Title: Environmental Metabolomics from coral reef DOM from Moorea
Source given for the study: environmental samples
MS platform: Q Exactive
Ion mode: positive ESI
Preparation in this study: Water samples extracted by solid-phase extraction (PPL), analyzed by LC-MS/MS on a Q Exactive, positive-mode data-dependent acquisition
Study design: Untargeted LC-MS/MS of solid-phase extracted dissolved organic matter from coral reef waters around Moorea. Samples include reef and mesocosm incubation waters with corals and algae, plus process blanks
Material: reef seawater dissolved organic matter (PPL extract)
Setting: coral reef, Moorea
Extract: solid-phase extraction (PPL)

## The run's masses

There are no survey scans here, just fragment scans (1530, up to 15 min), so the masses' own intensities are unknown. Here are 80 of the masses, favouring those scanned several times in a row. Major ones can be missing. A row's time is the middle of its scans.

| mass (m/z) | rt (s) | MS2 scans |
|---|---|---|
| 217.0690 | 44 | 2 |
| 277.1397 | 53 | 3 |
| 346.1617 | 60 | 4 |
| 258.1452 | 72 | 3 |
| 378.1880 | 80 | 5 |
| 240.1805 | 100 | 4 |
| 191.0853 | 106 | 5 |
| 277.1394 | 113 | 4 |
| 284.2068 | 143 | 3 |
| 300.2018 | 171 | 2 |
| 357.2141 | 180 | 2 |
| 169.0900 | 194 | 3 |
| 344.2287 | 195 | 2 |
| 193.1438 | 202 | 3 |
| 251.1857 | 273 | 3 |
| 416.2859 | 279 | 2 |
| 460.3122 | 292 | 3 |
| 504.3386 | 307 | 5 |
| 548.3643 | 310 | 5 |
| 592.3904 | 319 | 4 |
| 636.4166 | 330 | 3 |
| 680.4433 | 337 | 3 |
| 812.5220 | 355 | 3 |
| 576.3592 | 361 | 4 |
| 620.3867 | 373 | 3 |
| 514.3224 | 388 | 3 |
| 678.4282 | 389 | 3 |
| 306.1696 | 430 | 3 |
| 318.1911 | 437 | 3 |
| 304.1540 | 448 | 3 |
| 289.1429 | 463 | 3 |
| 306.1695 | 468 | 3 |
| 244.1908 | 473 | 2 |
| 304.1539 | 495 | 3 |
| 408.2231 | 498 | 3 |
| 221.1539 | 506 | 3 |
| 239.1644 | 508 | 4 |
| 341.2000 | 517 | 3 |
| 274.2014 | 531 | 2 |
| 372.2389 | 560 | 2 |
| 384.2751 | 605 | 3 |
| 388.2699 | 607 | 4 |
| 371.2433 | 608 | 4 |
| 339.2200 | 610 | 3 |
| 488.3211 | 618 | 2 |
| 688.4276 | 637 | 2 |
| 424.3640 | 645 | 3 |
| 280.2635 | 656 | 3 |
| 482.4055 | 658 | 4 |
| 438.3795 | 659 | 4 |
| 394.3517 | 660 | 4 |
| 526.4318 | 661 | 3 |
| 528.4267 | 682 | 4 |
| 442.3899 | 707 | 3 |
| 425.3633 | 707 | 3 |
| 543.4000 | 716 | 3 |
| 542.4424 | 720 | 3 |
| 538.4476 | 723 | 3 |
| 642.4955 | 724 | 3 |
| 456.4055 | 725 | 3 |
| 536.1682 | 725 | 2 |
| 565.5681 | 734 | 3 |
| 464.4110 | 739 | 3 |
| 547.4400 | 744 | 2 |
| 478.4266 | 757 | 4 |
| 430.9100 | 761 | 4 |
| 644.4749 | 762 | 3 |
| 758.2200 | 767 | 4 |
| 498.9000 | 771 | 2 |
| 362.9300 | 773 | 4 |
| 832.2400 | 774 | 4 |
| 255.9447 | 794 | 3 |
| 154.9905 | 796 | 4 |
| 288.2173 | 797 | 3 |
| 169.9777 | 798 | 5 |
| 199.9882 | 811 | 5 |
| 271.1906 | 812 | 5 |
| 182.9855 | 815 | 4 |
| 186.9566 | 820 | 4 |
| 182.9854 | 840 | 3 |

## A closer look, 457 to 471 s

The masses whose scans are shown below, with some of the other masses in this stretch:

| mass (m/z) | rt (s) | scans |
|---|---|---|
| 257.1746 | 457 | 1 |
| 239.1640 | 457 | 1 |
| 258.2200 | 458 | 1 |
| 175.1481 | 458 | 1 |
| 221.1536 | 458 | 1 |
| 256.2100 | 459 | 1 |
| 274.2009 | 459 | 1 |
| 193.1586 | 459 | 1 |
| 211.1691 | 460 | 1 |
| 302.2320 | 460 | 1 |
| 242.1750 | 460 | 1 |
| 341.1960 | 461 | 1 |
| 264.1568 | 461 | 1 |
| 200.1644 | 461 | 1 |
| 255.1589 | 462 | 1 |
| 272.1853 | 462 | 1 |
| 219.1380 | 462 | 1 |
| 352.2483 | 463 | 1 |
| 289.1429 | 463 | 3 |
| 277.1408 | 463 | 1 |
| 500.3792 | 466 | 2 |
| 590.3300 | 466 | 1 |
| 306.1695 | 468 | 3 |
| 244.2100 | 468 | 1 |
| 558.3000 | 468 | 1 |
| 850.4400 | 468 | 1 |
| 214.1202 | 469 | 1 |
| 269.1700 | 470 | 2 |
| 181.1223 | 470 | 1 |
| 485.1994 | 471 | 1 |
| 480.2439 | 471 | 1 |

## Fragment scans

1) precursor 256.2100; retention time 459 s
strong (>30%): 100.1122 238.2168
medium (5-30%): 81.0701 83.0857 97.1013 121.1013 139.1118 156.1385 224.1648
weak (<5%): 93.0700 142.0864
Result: Low-mass fragments fit 100.1122 C6H14N+, 97.1013 C7H13+, 83.0857 C6H11+, 81.0701 C6H9+. No confident formula. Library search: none.

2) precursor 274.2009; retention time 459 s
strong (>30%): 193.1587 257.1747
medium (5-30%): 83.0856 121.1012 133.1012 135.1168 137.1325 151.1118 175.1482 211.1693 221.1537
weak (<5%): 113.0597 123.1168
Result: Likely formula C14H24O4 ([M+NH4]+, ion C14H28NO4+).
Peak assignments: 83.0856: C6H11+; 113.0597: C6H9O2+; 121.1012: C9H13+; 123.1168: C9H15+; 133.1012: C10H13+; 135.1168: C10H15+; 137.1325: C10H17+; 175.1482: C13H19+; 193.1587: C13H21O+; 211.1693: C13H23O2+ loss of CH5NO2; 221.1537: C14H21O2+ loss of 2 H2O + NH3; 257.1747: C14H25O4+ loss of NH3

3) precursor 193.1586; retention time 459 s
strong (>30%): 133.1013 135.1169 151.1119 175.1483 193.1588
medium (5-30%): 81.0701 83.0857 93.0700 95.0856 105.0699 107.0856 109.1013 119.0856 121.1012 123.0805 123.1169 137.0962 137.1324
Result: Ion formula C13H21O+; adduct and structure open.
Peak assignments: 81.0701: C6H9+; 83.0857: C6H11+; 93.0700: C7H9+; 95.0856: C7H11+ loss of C6H10O; 105.0699: C8H9+ loss of C5H12O; 107.0856: C8H11+ loss of C5H10O; 109.1013: C8H13+ loss of C5H8O; 119.0856: C9H11+ loss of C4H10O; 121.1012: C9H13+ loss of C4H8O; 123.0805: C8H11O+ loss of C5H10; 123.1169: C9H15+ loss of C4H6O; 133.1013: C10H13+ loss of C3H8O; 135.1169: C10H15+ loss of C3H6O; 137.0962: C9H13O+ loss of C4H8; 137.1324: C10H17+ loss of C3H4O; 151.1119: C10H15O+ loss of C3H6; 175.1483: C13H19+ loss of H2O; 193.1588: C13H21O+ precursor

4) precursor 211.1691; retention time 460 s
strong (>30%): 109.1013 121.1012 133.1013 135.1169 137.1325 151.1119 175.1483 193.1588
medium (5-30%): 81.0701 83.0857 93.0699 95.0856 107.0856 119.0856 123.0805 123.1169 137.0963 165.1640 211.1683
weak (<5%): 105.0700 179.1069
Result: Ion formula C13H23O2+; adduct and structure open.
Peak assignments: 81.0701: C6H9+; 83.0857: C6H11+; 93.0699: C7H9+; 95.0856: C7H11+; 105.0700: C8H9+; 107.0856: C8H11+; 109.1013: C8H13+; 121.1012: C9H13+ loss of C4H10O2; 123.0805: C8H11O+ loss of C5H12O; 123.1169: C9H15+ loss of C4H8O2; 133.1013: C10H13+; 135.1169: C10H15+ loss of C3H8O2; 137.0963: C9H13O+ loss of C4H10O; 137.1325: C10H17+ loss of C3H6O2; 151.1119: C10H15O+ loss of C3H8O; 165.1640: C12H21+ loss of CH2O2; 175.1483: C13H19+ loss of 2 H2O; 193.1588: C13H21O+ loss of H2O; 211.1683: C13H23O2+ precursor

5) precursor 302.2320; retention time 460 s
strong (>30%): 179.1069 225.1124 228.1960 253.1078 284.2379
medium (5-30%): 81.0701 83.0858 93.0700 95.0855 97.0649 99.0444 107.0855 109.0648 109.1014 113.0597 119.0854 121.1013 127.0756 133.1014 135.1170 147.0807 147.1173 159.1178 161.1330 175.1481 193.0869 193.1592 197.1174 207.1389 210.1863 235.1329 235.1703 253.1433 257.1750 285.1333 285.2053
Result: Tentative composition C16H32NO4+. A better scan would help confirm this.

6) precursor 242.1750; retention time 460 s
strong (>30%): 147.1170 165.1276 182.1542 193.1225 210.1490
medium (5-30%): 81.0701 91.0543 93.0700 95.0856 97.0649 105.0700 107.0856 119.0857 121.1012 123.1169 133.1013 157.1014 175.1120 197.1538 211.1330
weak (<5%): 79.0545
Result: Likely formula C13H23NO3 ([M+H]+, ion C13H24NO3+). Likely class: Fatty Acyls.
Peak assignments: 79.0545: C6H7+; 81.0701: C6H9+; 91.0543: C7H7+; 93.0700: C7H9+; 95.0856: C7H11+; 97.0649: C6H9O+; 105.0700: C8H9+; 107.0856: C8H11+; 119.0857: C9H11+; 121.1012: C9H13+; 123.1169: C9H15+; 133.1013: C10H13+; 147.1170: C11H15+; 157.1014: C12H13+; 165.1276: C11H17O+ loss of C2H7NO2; 175.1120: C12H15O+; 182.1542: C11H20NO+ loss of C2H4O2; 193.1225: C12H17O2+; 197.1538: C12H21O2+ loss of CH3NO; 210.1490: C12H20NO2+ loss of CH4O; 211.1330: C12H19O3+ loss of CH5N

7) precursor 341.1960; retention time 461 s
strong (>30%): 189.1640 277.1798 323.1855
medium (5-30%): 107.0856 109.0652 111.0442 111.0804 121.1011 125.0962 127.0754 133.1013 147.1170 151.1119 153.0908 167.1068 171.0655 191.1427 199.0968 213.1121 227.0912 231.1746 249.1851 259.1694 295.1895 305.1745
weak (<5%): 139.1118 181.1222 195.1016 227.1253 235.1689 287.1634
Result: Ion formula C18H29O6+; adduct and structure open.
Peak assignments: 107.0856: C8H11+; 109.0652: C7H9O+; 111.0442: C6H7O2+; 111.0804: C7H11O+; 121.1011: C9H13+; 125.0962: C8H13O+; 127.0754: C7H11O2+; 133.1013: C10H13+; 139.1118: C9H15O+; 147.1170: C11H15+; 151.1119: C10H15O+; 153.0908: C9H13O2+; 167.1068: C10H15O2+; 171.0655: C8H11O4+; 181.1222: C11H17O2+; 189.1640: C14H21+; 191.1427: C13H19O+; 195.1016: C11H15O3+; 199.0968: C10H15O4+; 213.1121: C11H17O4+; 227.0912: C11H15O5+; 231.1746: C16H23O+; 235.1689: C15H23O2+; 249.1851: C16H25O2+ loss of C2H4O4; 259.1694: C17H23O2+; 277.1798: C17H25O3+ loss of CH2O2 + H2O; 305.1745: C18H25O4+ loss of 2 H2O; 323.1855: C18H27O5+ loss of H2O

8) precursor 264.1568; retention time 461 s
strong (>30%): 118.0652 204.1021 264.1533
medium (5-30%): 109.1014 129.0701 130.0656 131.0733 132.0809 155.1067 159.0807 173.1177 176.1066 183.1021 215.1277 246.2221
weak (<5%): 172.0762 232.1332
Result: Comes out with scan 6, and together they fit one molecule, C13H23NO3, as [M+H]+ there and [M+Na]+ here. So this ion is probably C13H23NNaO3+.
Peak assignments: 109.1014: C8H13+; 118.0652: C8H8N+; 129.0701: C10H9+; 130.0656: C9H8N+; 132.0809: C9H10N+; 155.1067: C9H15O2+; 159.0807: C11H11O+; 173.1177: C9H17O3+ loss of C4H6NNa; 176.1066: C11H14NO+; 183.1021: C10H15O3+ loss of C3H8NNa

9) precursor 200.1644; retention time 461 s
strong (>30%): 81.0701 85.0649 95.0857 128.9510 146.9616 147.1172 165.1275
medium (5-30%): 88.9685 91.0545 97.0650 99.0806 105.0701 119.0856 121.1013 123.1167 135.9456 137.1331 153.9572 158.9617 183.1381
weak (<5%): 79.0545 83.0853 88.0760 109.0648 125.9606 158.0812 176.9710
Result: Ion formula C11H22NO2+; adduct and structure open.
Peak assignments: 79.0545: C6H7+; 81.0701: C6H9+; 83.0853: C6H11+; 85.0649: C5H9O+; 88.0760: C4H10NO+; 91.0545: C7H7+; 95.0857: C7H11+; 97.0650: C6H9O+; 99.0806: C6H11O+; 105.0701: C8H9+; 109.0648: C7H9O+; 119.0856: C9H11+; 121.1013: C9H13+; 123.1167: C9H15+ loss of C2H7NO2; 137.1331: C10H17+ loss of CH5NO2; 147.1172: C11H15+ loss of 2 H2O + NH3; 165.1275: C11H17O+ loss of H2O + NH3; 183.1381: C11H19O2+ loss of NH3

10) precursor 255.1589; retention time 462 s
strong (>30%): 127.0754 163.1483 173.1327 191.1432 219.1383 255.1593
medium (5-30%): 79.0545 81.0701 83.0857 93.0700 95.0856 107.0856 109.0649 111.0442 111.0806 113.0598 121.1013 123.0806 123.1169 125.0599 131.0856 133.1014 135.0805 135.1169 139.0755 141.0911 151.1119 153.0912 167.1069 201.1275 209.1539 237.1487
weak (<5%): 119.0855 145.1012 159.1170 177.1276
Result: Ion formula C14H23O4+; adduct and structure open.
Peak assignments: 79.0545: C6H7+; 81.0701: C6H9+; 83.0857: C6H11+; 93.0700: C7H9+; 95.0856: C7H11+; 107.0856: C8H11+; 109.0649: C7H9O+; 111.0442: C6H7O2+; 111.0806: C7H11O+; 113.0598: C6H9O2+; 119.0855: C9H11+; 121.1013: C9H13+; 123.0806: C8H11O+; 123.1169: C9H15+; 125.0599: C7H9O2+; 127.0754: C7H11O2+; 131.0856: C10H11+; 133.1014: C10H13+; 135.0805: C9H11O+; 135.1169: C10H15+; 139.0755: C8H11O2+; 141.0911: C8H13O2+; 145.1012: C11H13+; 151.1119: C10H15O+; 153.0912: C9H13O2+; 159.1170: C12H15+; 163.1483: C12H19+ loss of C2H4O4; 167.1069: C10H15O2+ loss of C4H8O2; 173.1327: C13H17+; 177.1276: C12H17O+ loss of C2H6O3; 191.1432: C13H19O+ loss of CH2O2 + H2O; 201.1275: C14H17O+ loss of 3 H2O; 209.1539: C13H21O2+ loss of CH2O2; 219.1383: C14H19O2+ loss of 2 H2O; 237.1487: C14H21O3+ loss of H2O; 255.1593: C14H23O4+ precursor

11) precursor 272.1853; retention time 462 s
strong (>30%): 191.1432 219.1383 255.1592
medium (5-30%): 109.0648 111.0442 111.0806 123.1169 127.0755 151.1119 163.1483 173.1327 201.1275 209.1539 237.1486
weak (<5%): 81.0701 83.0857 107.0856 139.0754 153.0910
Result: Level 3: related to the [M+NH4]+ ion of Isolactarorufin, CC1(C)CC2C(C1)C(C)(O)C13CC1(COC3=O)C2O, with -C (-12.0000 Da). So [M+NH4]+ of C14H22O4. The scaffold is a hypothesis.
Peak assignments: 81.0701: C6H9+; 83.0857: C6H11+; 107.0856: C8H11+; 109.0648: C7H9O+; 163.1483: C12H19+; 173.1327: C13H17+; 191.1432: C13H19O+; 201.1275: C14H17O+; 209.1539: C13H21O2+ loss of CH5NO2; 219.1383: C14H19O2+ loss of 2 H2O + NH3; 237.1486: C14H21O3+ loss of H2O + NH3; 255.1592: C14H23O4+ loss of NH3

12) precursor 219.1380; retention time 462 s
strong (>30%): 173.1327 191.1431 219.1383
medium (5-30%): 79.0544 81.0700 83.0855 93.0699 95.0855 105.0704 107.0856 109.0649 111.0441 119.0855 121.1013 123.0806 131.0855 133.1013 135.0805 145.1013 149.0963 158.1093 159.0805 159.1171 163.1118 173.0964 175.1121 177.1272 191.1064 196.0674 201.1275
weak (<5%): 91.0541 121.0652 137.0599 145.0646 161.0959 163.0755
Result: Comes out with scan 11, and together they fit one molecule, C14H22O4, as [M+NH4]+ there and [M+H-2H2O]+ here. So this ion is probably C14H19O2+.
Peak assignments: 79.0544: C6H7+; 81.0700: C6H9+; 83.0855: C6H11+; 91.0541: C7H7+; 93.0699: C7H9+; 95.0855: C7H11+; 105.0704: C8H9+; 107.0856: C8H11+; 109.0649: C7H9O+; 111.0441: C6H7O2+; 119.0855: C9H11+; 121.0652: C8H9O+ loss of C6H10O; 121.1013: C9H13+ loss of C5H6O2; 123.0806: C8H11O+ loss of C6H8O; 131.0855: C10H11+ loss of C4H8O2; 133.1013: C10H13+ loss of C4H6O2; 135.0805: C9H11O+ loss of C5H8O; 137.0599: C8H9O2+ loss of C6H10; 145.0646: C10H9O+ loss of C4H10O; 145.1013: C11H13+ loss of C3H6O2; 149.0963: C10H13O+ loss of C4H6O; 158.1093: C12H14+•; 159.0805: C11H11O+ loss of C3H8O; 159.1171: C12H15+ loss of C2H4O2; 161.0959: C11H13O+ loss of C3H6O; 163.0755: C10H11O2+ loss of C4H8; 163.1118: C11H15O+ loss of C3H4O; 173.0964: C12H13O+ loss of C2H6O; 173.1327: C13H17+ loss of CH2O2; 175.1121: C12H15O+ loss of C2H4O; 177.1272: C12H17O+ loss of C2H2O; 191.1064: C12H15O2+ loss of C2H4; 191.1431: C13H19O+ loss of CO; 201.1275: C14H17O+ loss of H2O; 219.1383: C14H19O2+ precursor

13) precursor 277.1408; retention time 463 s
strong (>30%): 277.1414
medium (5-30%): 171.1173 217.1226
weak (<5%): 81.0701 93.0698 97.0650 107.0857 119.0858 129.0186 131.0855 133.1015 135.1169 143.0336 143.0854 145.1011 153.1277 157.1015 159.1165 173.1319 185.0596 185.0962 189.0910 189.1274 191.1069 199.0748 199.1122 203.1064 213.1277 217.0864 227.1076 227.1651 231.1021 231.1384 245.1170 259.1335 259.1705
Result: Comes out with scan 11, and the two masses fit one molecule, C14H22O4, as [M+NH4]+ there and [M+Na]+ here. So this ion is probably C14H22NaO4+.
Peak assignments: 81.0701: C6H9+; 93.0698: C7H9+; 97.0650: C6H9O+; 107.0857: C8H11+; 119.0858: C9H11+; 129.0186: C5H5O4+; 131.0855: C10H11+; 133.1015: C10H13+; 135.1169: C10H15+; 143.0336: C6H7O4+; 143.0854: C11H11+; 145.1011: C11H13+; 153.1277: C10H17O+; 157.1015: C12H13+; 159.1165: C12H15+; 171.1173: C13H15+; 173.1319: C13H17+; 185.0962: C13H13O+; 189.0910: C12H13O2+; 189.1274: C13H17O+; 191.1069: C12H15O2+; 199.1122: C14H15O+; 203.1064: C13H15O2+; 217.1226: C14H17O2+; 277.1414: C14H22NaO4+ precursor

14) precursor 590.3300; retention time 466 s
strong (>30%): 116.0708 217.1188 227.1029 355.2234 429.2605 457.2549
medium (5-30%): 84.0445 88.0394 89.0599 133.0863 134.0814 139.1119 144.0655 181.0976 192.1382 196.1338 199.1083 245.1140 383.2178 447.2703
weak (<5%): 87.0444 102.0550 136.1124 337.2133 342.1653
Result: Low-mass fragments fit 144.0655 C6H10NO3+, 139.1119 C9H15O+, 134.0814 C5H12NO3+, 133.0863 C6H13O3+, 116.0708 C5H10NO2+, 89.0599 C4H9O2+, 88.0394 C3H6NO2+, 84.0445 C4H6NO+. Possible markers: 89.0599 (polyethylene glycol unit). Formula candidates: C28H52N3O6S2+ 0.10. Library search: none.

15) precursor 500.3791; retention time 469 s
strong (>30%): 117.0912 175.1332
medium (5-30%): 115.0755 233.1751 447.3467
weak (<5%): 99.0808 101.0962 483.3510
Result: Likely PPG (8), CC(O)COC(C)COC(C)COC(C)COC(C)COC(C)COC(C)COC(C)CO (C24H50O9, [M+NH4]+). Likely class: Organooxygen compounds.
Peak assignments: 99.0808: C6H11O+; 101.0962: C6H13O+; 115.0755: C6H11O2+; 117.0912: C6H13O2+; 175.1332: C9H19O3+; 233.1751: C12H25O4+
Ranked candidates for C24H50O9 [M+NH4]+: PPG (8), CC(O)COC(C)COC(C)COC(C)COC(C)COC(C)COC(C)COC(C)CO: 0.77; OCCCOCCCOCCCOCCCOCCCOCCCOCCCOCCCO: 0.05; CC(O)COC(C)COC(C)COC(C)COCC(C)OCC(C)OCC(C)OCC(C)O: 0.04; not listed: 0.14

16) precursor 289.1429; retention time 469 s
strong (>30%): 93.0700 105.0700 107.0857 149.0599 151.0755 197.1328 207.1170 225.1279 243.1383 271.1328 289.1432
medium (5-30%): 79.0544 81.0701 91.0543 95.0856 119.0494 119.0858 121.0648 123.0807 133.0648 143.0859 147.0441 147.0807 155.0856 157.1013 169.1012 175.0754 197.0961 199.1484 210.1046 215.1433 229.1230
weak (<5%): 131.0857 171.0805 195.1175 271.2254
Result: Likely formula C17H20O4 ([M+H]+, ion C17H21O4+).
Peak assignments: 79.0544: C6H7+; 81.0701: C6H9+; 91.0543: C7H7+; 93.0700: C7H9+; 95.0856: C7H11+; 105.0700: C8H9+; 107.0857: C8H11+; 119.0494: C8H7O+; 119.0858: C9H11+; 121.0648: C8H9O+; 123.0807: C8H11O+; 131.0857: C10H11+; 133.0648: C9H9O+; 143.0859: C11H11+; 147.0441: C9H7O2+; 147.0807: C10H11O+; 149.0599: C9H9O2+; 151.0755: C9H11O2+; 155.0856: C12H11+; 157.1013: C12H13+; 169.1012: C13H13+; 171.0805: C12H11O+; 175.0754: C11H11O2+; 195.1175: C15H15+ loss of C2H6O4; 197.0961: C14H13O+ loss of C3H8O3; 197.1328: C15H17+ loss of C2H4O4; 199.1484: C15H19+ loss of C2H2O4; 207.1170: C16H15+; 215.1433: C15H19O+ loss of C2H2O3; 225.1279: C16H17O+ loss of CH2O2 + H2O; 229.1230: C15H17O2+ loss of C2H4O2; 243.1383: C16H19O2+ loss of CH2O2; 271.1328: C17H19O3+ loss of H2O; 289.1432: C17H21O4+ precursor

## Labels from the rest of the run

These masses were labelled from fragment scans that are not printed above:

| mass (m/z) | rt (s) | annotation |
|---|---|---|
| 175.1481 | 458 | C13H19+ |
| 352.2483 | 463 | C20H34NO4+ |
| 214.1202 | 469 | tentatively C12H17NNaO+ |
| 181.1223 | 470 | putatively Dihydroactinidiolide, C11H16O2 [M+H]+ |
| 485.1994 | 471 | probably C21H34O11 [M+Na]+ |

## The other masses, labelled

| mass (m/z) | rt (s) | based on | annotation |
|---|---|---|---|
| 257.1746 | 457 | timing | probably [M+H]+ of the molecule that gives 274.2009 (C14H24O4) |
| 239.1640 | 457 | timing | probably [M+H-H2O]+ of the molecule that gives 274.2009 (C14H24O4) |
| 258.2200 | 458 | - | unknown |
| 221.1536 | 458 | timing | probably [M+H-2H2O]+ of the molecule that gives 274.2009 (C14H24O4) |
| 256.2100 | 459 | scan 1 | unknown |
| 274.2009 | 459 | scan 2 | probably C14H24O4 [M+NH4]+ |
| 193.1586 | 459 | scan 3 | C13H21O+ |
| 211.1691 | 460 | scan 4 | C13H23O2+ |
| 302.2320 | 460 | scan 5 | tentatively C16H32NO4+ |
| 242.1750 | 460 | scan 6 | probably C13H23NO3 [M+H]+ |
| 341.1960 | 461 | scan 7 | C18H29O6+ |
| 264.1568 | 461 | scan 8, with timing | probably [M+Na]+ of the molecule that gives 242.1750 (C13H23NO3) |
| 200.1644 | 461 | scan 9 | C11H22NO2+ |
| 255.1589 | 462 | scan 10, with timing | probably [M+H]+ of the molecule that gives 272.1853 (C14H22O4) |
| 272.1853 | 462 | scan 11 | probably C14H22O4 [M+NH4]+ |
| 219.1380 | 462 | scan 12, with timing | probably [M+H-2H2O]+ of the molecule that gives 272.1853 (C14H22O4) |
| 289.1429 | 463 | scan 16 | probably C17H20O4 [M+H]+ |
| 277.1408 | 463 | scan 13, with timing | probably [M+Na]+ of the molecule that gives 272.1853 (C14H22O4) |
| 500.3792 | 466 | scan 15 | likely PPG (8), C24H50O9 [M+NH4]+, usually a lab contaminant |
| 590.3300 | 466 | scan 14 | unknown |
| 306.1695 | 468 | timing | probably [M+NH4]+ of the molecule that gives 289.1429 (C17H20O4) |
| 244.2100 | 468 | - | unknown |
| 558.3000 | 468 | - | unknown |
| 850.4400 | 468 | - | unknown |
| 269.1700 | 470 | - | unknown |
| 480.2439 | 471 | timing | probably [M+NH4]+ of the molecule that gives 485.1994 (C21H34O11) |

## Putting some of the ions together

- At 459 s, 4 masses probably come from one molecule, C14H24O4: 274.2009 [M+NH4]+, 257.1746 [M+H]+, 239.1640 [M+H-H2O]+ and 221.1536 [M+H-2H2O]+.
- At 460 s, 2 masses probably come from one molecule, C13H23NO3: 242.1750 [M+H]+ and 264.1568 [M+Na]+.
- At 462 s, 4 masses probably come from one molecule, C14H22O4: 272.1853 [M+NH4]+, 255.1589 [M+H]+, 277.1408 [M+Na]+ and 219.1380 [M+H-2H2O]+.
- At 463 s, 2 masses probably come from one molecule, C17H20O4: 289.1429 [M+H]+ and 306.1695 [M+NH4]+.
- At 471 s, 2 masses probably come from one molecule, C21H34O11: 485.1994 [M+Na]+ and 480.2439 [M+NH4]+.